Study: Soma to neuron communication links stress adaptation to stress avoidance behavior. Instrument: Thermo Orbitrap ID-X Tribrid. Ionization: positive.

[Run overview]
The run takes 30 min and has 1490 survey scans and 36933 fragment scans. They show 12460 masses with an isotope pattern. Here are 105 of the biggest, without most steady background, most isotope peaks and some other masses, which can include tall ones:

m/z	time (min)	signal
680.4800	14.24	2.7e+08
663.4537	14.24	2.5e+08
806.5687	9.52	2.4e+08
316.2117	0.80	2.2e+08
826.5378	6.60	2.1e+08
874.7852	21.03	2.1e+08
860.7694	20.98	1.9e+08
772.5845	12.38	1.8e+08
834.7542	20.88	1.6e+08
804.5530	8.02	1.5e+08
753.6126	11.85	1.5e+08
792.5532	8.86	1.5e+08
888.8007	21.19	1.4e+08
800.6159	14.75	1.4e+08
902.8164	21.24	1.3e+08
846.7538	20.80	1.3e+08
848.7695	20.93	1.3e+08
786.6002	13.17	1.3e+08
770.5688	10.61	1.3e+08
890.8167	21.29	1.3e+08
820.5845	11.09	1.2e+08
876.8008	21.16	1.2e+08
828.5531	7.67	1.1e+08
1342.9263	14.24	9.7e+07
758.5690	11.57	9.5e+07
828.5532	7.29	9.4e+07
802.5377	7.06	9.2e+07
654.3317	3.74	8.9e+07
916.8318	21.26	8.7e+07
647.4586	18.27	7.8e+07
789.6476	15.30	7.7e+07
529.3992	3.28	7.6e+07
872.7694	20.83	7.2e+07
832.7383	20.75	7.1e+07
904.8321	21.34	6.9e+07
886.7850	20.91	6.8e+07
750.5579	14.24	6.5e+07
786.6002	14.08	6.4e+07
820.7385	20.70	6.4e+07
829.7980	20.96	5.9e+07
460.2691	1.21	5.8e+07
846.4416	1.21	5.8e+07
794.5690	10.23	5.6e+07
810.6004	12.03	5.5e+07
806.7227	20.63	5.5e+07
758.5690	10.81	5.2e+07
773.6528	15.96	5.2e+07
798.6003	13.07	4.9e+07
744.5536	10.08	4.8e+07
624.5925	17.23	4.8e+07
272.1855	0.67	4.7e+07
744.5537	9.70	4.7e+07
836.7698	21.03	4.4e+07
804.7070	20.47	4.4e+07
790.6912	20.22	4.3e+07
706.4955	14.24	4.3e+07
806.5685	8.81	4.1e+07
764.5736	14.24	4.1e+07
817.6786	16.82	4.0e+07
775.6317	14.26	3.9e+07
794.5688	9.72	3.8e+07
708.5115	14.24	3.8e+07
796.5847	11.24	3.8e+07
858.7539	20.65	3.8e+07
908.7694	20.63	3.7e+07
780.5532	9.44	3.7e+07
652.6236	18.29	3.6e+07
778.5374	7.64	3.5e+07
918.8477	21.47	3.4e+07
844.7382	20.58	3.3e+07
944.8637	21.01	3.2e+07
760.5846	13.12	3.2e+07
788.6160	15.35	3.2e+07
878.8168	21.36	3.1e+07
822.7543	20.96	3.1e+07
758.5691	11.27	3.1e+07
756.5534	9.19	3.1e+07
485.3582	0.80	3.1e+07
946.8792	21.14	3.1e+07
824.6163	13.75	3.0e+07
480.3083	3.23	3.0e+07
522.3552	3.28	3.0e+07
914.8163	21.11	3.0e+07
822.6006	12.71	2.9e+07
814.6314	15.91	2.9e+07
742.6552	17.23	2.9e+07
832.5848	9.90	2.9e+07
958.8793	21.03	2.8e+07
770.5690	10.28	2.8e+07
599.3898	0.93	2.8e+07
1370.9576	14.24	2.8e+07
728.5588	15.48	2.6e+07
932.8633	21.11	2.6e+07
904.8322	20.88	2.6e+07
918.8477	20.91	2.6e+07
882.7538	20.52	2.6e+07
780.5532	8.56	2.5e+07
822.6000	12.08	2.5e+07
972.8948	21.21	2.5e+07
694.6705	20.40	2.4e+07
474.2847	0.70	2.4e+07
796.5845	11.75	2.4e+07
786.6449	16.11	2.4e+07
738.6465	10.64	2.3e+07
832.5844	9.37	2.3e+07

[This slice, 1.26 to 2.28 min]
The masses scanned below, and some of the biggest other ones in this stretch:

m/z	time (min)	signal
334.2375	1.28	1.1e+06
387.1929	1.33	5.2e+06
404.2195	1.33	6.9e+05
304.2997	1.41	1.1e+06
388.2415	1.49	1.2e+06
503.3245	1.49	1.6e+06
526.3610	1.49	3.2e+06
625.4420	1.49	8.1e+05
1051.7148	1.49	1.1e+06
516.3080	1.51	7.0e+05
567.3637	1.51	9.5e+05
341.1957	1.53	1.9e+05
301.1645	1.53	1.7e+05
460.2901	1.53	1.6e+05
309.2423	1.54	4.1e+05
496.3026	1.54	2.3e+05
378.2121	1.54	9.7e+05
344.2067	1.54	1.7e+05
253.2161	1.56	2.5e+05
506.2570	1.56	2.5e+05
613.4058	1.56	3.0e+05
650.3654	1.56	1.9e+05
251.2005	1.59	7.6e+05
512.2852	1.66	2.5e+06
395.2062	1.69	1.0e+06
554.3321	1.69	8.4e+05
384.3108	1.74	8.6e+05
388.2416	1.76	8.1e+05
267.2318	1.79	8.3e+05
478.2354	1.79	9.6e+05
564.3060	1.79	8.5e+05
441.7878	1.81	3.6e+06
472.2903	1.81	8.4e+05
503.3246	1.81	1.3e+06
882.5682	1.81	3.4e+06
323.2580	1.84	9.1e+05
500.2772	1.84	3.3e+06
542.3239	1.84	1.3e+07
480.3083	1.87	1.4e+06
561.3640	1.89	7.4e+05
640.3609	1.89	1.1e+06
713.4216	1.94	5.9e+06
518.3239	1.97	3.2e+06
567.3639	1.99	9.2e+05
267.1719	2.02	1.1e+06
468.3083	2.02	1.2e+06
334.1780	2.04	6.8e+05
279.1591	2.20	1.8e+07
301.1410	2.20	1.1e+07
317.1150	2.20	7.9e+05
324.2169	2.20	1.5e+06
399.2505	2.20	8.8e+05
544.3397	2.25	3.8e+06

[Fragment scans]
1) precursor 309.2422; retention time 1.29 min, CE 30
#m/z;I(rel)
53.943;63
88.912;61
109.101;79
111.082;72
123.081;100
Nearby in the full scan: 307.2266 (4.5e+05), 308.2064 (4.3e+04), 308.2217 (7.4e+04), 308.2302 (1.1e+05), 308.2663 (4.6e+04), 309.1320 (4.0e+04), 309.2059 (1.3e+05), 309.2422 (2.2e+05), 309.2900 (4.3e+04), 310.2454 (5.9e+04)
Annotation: Ion formula probably C19H33O3+.

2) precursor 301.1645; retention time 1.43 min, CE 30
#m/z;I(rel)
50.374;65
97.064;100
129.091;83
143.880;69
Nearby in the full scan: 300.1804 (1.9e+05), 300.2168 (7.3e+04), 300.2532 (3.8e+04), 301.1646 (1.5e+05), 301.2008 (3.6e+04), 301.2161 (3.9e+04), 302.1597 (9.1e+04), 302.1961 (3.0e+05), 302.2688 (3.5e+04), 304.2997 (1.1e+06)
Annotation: Ion formula probably C15H25O6+.
Peak assignments:
  129.091 C7H13O2+
  97.064 C6H9O+

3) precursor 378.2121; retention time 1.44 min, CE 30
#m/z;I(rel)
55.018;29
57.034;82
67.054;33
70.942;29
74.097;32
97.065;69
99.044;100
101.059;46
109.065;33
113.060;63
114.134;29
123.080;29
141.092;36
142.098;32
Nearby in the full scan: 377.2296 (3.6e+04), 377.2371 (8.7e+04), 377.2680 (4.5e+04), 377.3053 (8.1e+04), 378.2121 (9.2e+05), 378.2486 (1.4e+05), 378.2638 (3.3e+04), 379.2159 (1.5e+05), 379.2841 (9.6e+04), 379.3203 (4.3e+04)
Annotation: Composition C17H32NO8+; not identified further.
Peak assignments:
  123.080 C8H11O+
  113.060 C6H9O2+
  109.065 C7H9O+
  101.059 C5H9O2+
  99.044 C5H7O2+
  97.065 C6H9O+
  67.054 C5H7+
  57.034 C3H5O+
  55.018 C3H3O+

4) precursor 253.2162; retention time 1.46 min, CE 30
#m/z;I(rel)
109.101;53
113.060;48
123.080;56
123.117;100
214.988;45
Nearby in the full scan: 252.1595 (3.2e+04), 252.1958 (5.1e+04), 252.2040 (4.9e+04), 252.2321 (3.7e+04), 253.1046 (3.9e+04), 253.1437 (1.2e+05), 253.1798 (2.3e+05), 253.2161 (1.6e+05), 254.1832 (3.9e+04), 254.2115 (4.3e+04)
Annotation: Composition C16H29O2+; not identified further.
Peak assignments:
  123.117 C9H15+
  123.080 C8H11O+
  113.060 C6H9O2+
  109.101 C8H13+

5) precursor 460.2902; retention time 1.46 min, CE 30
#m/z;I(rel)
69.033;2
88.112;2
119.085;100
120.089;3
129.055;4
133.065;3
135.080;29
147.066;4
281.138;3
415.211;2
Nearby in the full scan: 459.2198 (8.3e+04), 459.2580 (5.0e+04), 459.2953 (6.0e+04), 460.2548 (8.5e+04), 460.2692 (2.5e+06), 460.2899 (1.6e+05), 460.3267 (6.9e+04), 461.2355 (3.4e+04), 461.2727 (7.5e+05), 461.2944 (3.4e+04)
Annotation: Ion formula probably C23H42NO8+. The call may need more than this one scan. The spectrum may be mixed.
Peak assignments:
  135.080 C9H11O+
  119.085 C9H11+

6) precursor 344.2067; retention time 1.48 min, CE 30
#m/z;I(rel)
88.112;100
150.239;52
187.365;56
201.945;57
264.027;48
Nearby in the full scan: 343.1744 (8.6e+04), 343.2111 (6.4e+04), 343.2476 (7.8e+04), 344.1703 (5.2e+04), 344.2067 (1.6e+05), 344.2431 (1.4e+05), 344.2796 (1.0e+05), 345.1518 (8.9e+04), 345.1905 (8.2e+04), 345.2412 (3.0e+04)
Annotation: Ion formula probably C17H30NO6+. This scan alone may not settle the call. Some main peaks are unassigned, so the spectrum may be mixed. The spectrum may be mixed.

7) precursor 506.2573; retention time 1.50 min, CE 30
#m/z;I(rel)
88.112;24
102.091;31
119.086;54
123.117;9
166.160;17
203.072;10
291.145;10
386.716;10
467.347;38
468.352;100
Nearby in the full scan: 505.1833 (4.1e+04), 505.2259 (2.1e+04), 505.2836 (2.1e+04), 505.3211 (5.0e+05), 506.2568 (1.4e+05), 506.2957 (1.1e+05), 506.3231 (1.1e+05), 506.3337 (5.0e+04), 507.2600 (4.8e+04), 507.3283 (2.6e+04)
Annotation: Small ions: 119.086 C9H11+, 102.091 C5H12NO+, 88.112 C5H14N+. The spectrum may be mixed.

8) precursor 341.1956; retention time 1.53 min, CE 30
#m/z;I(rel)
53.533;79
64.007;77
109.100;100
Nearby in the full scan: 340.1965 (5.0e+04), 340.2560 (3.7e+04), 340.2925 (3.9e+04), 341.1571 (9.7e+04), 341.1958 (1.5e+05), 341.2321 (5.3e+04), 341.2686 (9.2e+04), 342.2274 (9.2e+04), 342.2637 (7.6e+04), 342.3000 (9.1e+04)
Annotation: Ion formula probably C18H29O6+. This scan alone may not settle the call. The spectrum may be mixed.

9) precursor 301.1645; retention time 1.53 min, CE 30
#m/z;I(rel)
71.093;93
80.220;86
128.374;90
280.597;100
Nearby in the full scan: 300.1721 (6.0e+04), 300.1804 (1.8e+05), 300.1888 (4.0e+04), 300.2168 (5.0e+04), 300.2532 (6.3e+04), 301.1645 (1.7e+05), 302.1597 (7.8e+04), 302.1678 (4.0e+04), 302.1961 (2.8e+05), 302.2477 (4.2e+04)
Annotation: Ion formula probably C15H25O6+. This scan alone may not settle the call. Some main peaks are unassigned, so the spectrum may be mixed.

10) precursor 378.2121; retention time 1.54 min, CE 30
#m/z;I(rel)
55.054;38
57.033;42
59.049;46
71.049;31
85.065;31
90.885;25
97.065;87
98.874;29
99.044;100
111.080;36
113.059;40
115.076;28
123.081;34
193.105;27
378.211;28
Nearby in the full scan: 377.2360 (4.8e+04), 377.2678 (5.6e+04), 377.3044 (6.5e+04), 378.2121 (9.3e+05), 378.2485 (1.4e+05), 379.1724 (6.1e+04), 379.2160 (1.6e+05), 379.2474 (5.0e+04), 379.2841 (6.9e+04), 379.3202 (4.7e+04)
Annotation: Composition C17H32NO8+; not identified further.
Peak assignments:
  378.211 precursor
  123.081 C8H11O+
  115.076 C6H11O2+
  113.059 C6H9O2+
  111.080 C7H11O+
  99.044 C5H7O2+
  97.065 C6H9O+
  85.065 C5H9O+
  71.049 C4H7O+
  59.049 C3H7O+
  57.033 C3H5O+
  55.054 C4H7+

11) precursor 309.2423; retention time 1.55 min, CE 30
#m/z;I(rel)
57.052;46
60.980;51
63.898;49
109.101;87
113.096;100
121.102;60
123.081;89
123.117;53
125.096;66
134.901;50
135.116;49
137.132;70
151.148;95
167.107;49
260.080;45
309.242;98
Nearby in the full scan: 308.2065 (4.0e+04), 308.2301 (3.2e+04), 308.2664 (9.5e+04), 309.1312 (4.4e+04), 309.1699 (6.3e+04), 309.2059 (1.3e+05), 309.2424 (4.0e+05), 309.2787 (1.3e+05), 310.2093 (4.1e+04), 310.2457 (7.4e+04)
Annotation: Ion formula probably C19H33O3+. Possibly formed in the source.
Peak assignments:
  309.242 precursor
  167.107 C10H15O2+
  151.148 C11H19+
  137.132 C10H17+
  135.116 C10H15+
  125.096 C8H13O+
  123.117 C9H15+
  123.081 C8H11O+
  121.102 C9H13+
  113.096 C7H13O+
  109.101 C8H13+

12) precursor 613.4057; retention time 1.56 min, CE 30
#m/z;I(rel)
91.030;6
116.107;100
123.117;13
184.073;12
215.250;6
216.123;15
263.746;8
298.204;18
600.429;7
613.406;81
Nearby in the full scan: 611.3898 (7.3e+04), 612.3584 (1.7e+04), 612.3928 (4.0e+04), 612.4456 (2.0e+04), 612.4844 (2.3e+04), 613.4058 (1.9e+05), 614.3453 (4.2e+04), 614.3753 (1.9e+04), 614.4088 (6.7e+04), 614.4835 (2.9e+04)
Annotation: Ion C32H57N2O9+, likely [M+H]+ of C32H56N2O9; structure open.
Peak assignments:
  613.406 precursor
  298.204 C19H26N2O+•
  216.123 C10H18NO4+
  123.117 C9H15+
  116.107 C6H14NO+

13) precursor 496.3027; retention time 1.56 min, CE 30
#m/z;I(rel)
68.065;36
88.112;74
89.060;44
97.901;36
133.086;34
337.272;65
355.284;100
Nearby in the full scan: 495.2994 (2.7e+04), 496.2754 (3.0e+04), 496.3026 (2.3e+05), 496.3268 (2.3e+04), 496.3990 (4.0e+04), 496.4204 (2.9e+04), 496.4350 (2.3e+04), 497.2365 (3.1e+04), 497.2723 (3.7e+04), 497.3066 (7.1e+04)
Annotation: Likely the lipid PE 18:0 (C23H46NO8P, [M+H]+). This scan alone may not settle the call.
Peak assignments:
  355.284 C21H39O4+
  133.086 C6H13O3+
  89.060 C4H9O2+
  88.112 C5H14N+

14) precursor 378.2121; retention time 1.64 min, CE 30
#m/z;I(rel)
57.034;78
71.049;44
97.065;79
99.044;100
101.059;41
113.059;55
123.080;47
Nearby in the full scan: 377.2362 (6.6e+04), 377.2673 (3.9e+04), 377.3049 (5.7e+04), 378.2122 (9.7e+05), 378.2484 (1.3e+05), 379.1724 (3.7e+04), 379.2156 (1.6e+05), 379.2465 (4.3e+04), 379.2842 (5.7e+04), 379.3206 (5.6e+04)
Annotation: Ion C17H32NO8+, likely [M+NH4]+ of C17H28O8; structure open.
Peak assignments:
  123.080 C8H11O+
  113.059 C6H9O2+
  101.059 C5H9O2+
  99.044 C5H7O2+
  97.065 C6H9O+
  71.049 C4H7O+
  57.034 C3H5O+
Possible structures for C17H28O8 [M+NH4]+ (probability):
  C(OCC(COCC1CO1)(COCC1CO1)COCC1CO1)C1CO1, p=29%
  CCC(=O)OCC(COC(=O)CC)(COC(=O)CC)COC(=O)CC, p=5%
  other, p=66%

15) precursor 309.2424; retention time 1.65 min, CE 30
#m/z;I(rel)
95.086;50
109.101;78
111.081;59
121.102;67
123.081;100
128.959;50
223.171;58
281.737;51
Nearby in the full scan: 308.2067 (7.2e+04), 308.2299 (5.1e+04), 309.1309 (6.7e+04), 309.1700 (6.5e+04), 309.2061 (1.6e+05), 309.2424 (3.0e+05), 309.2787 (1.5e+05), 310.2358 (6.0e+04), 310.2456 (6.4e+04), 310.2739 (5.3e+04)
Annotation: Composition C19H33O3+; not identified further.
Peak assignments:
  123.081 C8H11O+
  121.102 C9H13+
  111.081 C7H11O+
  109.101 C8H13+
  95.086 C7H11+

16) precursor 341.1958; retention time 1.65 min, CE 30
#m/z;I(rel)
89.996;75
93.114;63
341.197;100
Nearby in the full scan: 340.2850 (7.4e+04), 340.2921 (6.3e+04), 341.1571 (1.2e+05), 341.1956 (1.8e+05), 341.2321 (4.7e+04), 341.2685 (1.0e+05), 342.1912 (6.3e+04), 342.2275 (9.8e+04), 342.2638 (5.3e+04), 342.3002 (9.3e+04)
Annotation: Ion formula probably C18H29O6+. This scan alone may not settle the call. The spectrum may be mixed.

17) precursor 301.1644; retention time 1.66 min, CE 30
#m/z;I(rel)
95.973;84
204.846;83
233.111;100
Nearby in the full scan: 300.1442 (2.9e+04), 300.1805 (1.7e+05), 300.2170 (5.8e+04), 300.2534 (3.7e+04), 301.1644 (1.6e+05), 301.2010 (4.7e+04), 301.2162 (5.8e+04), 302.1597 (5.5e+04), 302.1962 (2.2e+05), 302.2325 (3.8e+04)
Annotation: Composition C15H25O6+; not identified further. This ion alone may not settle the call. Some main peaks are unassigned, so the spectrum may be mixed.

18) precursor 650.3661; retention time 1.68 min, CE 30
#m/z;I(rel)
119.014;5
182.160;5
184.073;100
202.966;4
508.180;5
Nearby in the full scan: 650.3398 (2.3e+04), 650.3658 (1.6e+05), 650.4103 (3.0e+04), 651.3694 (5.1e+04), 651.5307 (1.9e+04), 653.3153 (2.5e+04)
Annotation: Ion formula probably C31H57NO11P+.
Peak assignments:
  184.073 C5H15NO4P+

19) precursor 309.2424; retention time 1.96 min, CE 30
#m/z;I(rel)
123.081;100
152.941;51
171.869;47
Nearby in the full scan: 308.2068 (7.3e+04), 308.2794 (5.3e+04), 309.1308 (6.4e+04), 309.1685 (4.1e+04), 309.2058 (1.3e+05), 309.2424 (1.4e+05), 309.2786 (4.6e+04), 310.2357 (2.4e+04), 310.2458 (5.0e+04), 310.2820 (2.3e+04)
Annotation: Ion formula probably C19H33O3+. The spectrum may be mixed.
Peak assignments:
  123.081 C8H11O+

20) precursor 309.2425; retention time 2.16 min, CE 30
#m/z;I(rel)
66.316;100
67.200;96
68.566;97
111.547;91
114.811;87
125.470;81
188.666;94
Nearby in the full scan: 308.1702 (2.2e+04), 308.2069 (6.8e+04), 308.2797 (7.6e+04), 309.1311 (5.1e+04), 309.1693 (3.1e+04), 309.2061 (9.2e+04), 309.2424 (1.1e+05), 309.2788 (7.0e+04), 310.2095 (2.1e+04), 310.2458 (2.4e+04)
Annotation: Ion formula probably C19H33O3+. This scan alone may not settle the call. Some main peaks are unassigned, so the spectrum may be mixed. The spectrum may be mixed.

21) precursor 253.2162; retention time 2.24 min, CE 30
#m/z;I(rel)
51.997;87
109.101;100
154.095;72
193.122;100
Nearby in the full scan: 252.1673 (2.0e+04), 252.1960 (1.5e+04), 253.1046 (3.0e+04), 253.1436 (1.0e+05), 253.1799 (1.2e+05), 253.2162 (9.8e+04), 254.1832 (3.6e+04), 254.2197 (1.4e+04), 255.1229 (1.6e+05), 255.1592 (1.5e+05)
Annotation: Ion formula probably C16H29O2+. Some main peaks are unassigned, so the spectrum may be mixed. The spectrum may be mixed.

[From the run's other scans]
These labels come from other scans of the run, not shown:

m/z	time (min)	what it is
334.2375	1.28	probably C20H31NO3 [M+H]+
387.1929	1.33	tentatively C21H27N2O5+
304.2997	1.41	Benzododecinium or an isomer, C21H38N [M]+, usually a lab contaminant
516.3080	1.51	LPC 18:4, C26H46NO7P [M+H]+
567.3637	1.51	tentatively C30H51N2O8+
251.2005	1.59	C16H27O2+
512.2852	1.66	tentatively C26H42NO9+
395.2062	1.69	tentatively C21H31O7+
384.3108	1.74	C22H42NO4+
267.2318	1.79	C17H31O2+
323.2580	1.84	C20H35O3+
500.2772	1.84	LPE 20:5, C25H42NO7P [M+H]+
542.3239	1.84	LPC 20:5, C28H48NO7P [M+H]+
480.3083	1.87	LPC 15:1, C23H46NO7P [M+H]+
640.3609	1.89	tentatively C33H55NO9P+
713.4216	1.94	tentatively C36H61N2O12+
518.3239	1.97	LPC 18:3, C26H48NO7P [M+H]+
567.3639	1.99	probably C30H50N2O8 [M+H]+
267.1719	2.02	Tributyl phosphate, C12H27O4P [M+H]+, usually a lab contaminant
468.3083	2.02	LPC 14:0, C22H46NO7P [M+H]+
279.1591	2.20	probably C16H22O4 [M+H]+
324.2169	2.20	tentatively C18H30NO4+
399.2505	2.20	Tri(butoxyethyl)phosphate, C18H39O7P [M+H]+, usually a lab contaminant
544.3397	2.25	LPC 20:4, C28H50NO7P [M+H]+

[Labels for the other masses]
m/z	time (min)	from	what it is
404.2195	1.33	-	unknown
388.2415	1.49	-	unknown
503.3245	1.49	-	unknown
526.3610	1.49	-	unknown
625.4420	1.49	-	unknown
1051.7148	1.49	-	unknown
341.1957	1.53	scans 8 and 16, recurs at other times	tentatively C18H29O6+ (the spectrum may be mixed) (perhaps background, or a peak's tail)
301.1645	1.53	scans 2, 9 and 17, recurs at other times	tentatively C15H25O6+ (perhaps background, or a peak's tail)
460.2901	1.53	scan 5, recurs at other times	tentatively C23H42NO8+ (the spectrum may be mixed) (perhaps background, or a peak's tail)
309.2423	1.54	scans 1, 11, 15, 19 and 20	tentatively C19H33O3+
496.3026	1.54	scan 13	likely PE 18:0, C23H46NO8P [M+H]+
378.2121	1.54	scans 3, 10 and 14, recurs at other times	probably C17H28O8 [M+NH4]+ (perhaps background, or a peak's tail)
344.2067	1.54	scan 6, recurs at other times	tentatively C17H30NO6+ (the spectrum may be mixed) (perhaps background, or a peak's tail)
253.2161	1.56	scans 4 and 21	C16H29O2+
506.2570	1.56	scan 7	unknown
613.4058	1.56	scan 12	probably C32H56N2O9 [M+H]+
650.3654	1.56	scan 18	tentatively C31H57NO11P+
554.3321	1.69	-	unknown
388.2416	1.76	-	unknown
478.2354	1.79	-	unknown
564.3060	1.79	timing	probably [M+Na]+ of the molecule that gives 542.3239 (LPC 20:5)
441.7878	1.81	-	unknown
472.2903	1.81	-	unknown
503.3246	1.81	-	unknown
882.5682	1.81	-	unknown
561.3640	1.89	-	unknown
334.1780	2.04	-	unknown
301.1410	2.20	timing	probably [M+Na]+ of the molecule that gives 279.1591 (C16H22O4)
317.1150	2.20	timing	probably [M+K]+ of the molecule that gives 279.1591 (C16H22O4)

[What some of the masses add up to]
- At 1.84 min, 2 masses probably come from one molecule, LPC 20:5 (C28H48NO7P): 542.3239 [M+H]+ and 564.3060 [M+Na]+.
- At 2.20 min, 3 masses probably come from one molecule, C16H22O4: 279.1591 [M+H]+, 301.1410 [M+Na]+ and 317.1150 [M+K]+.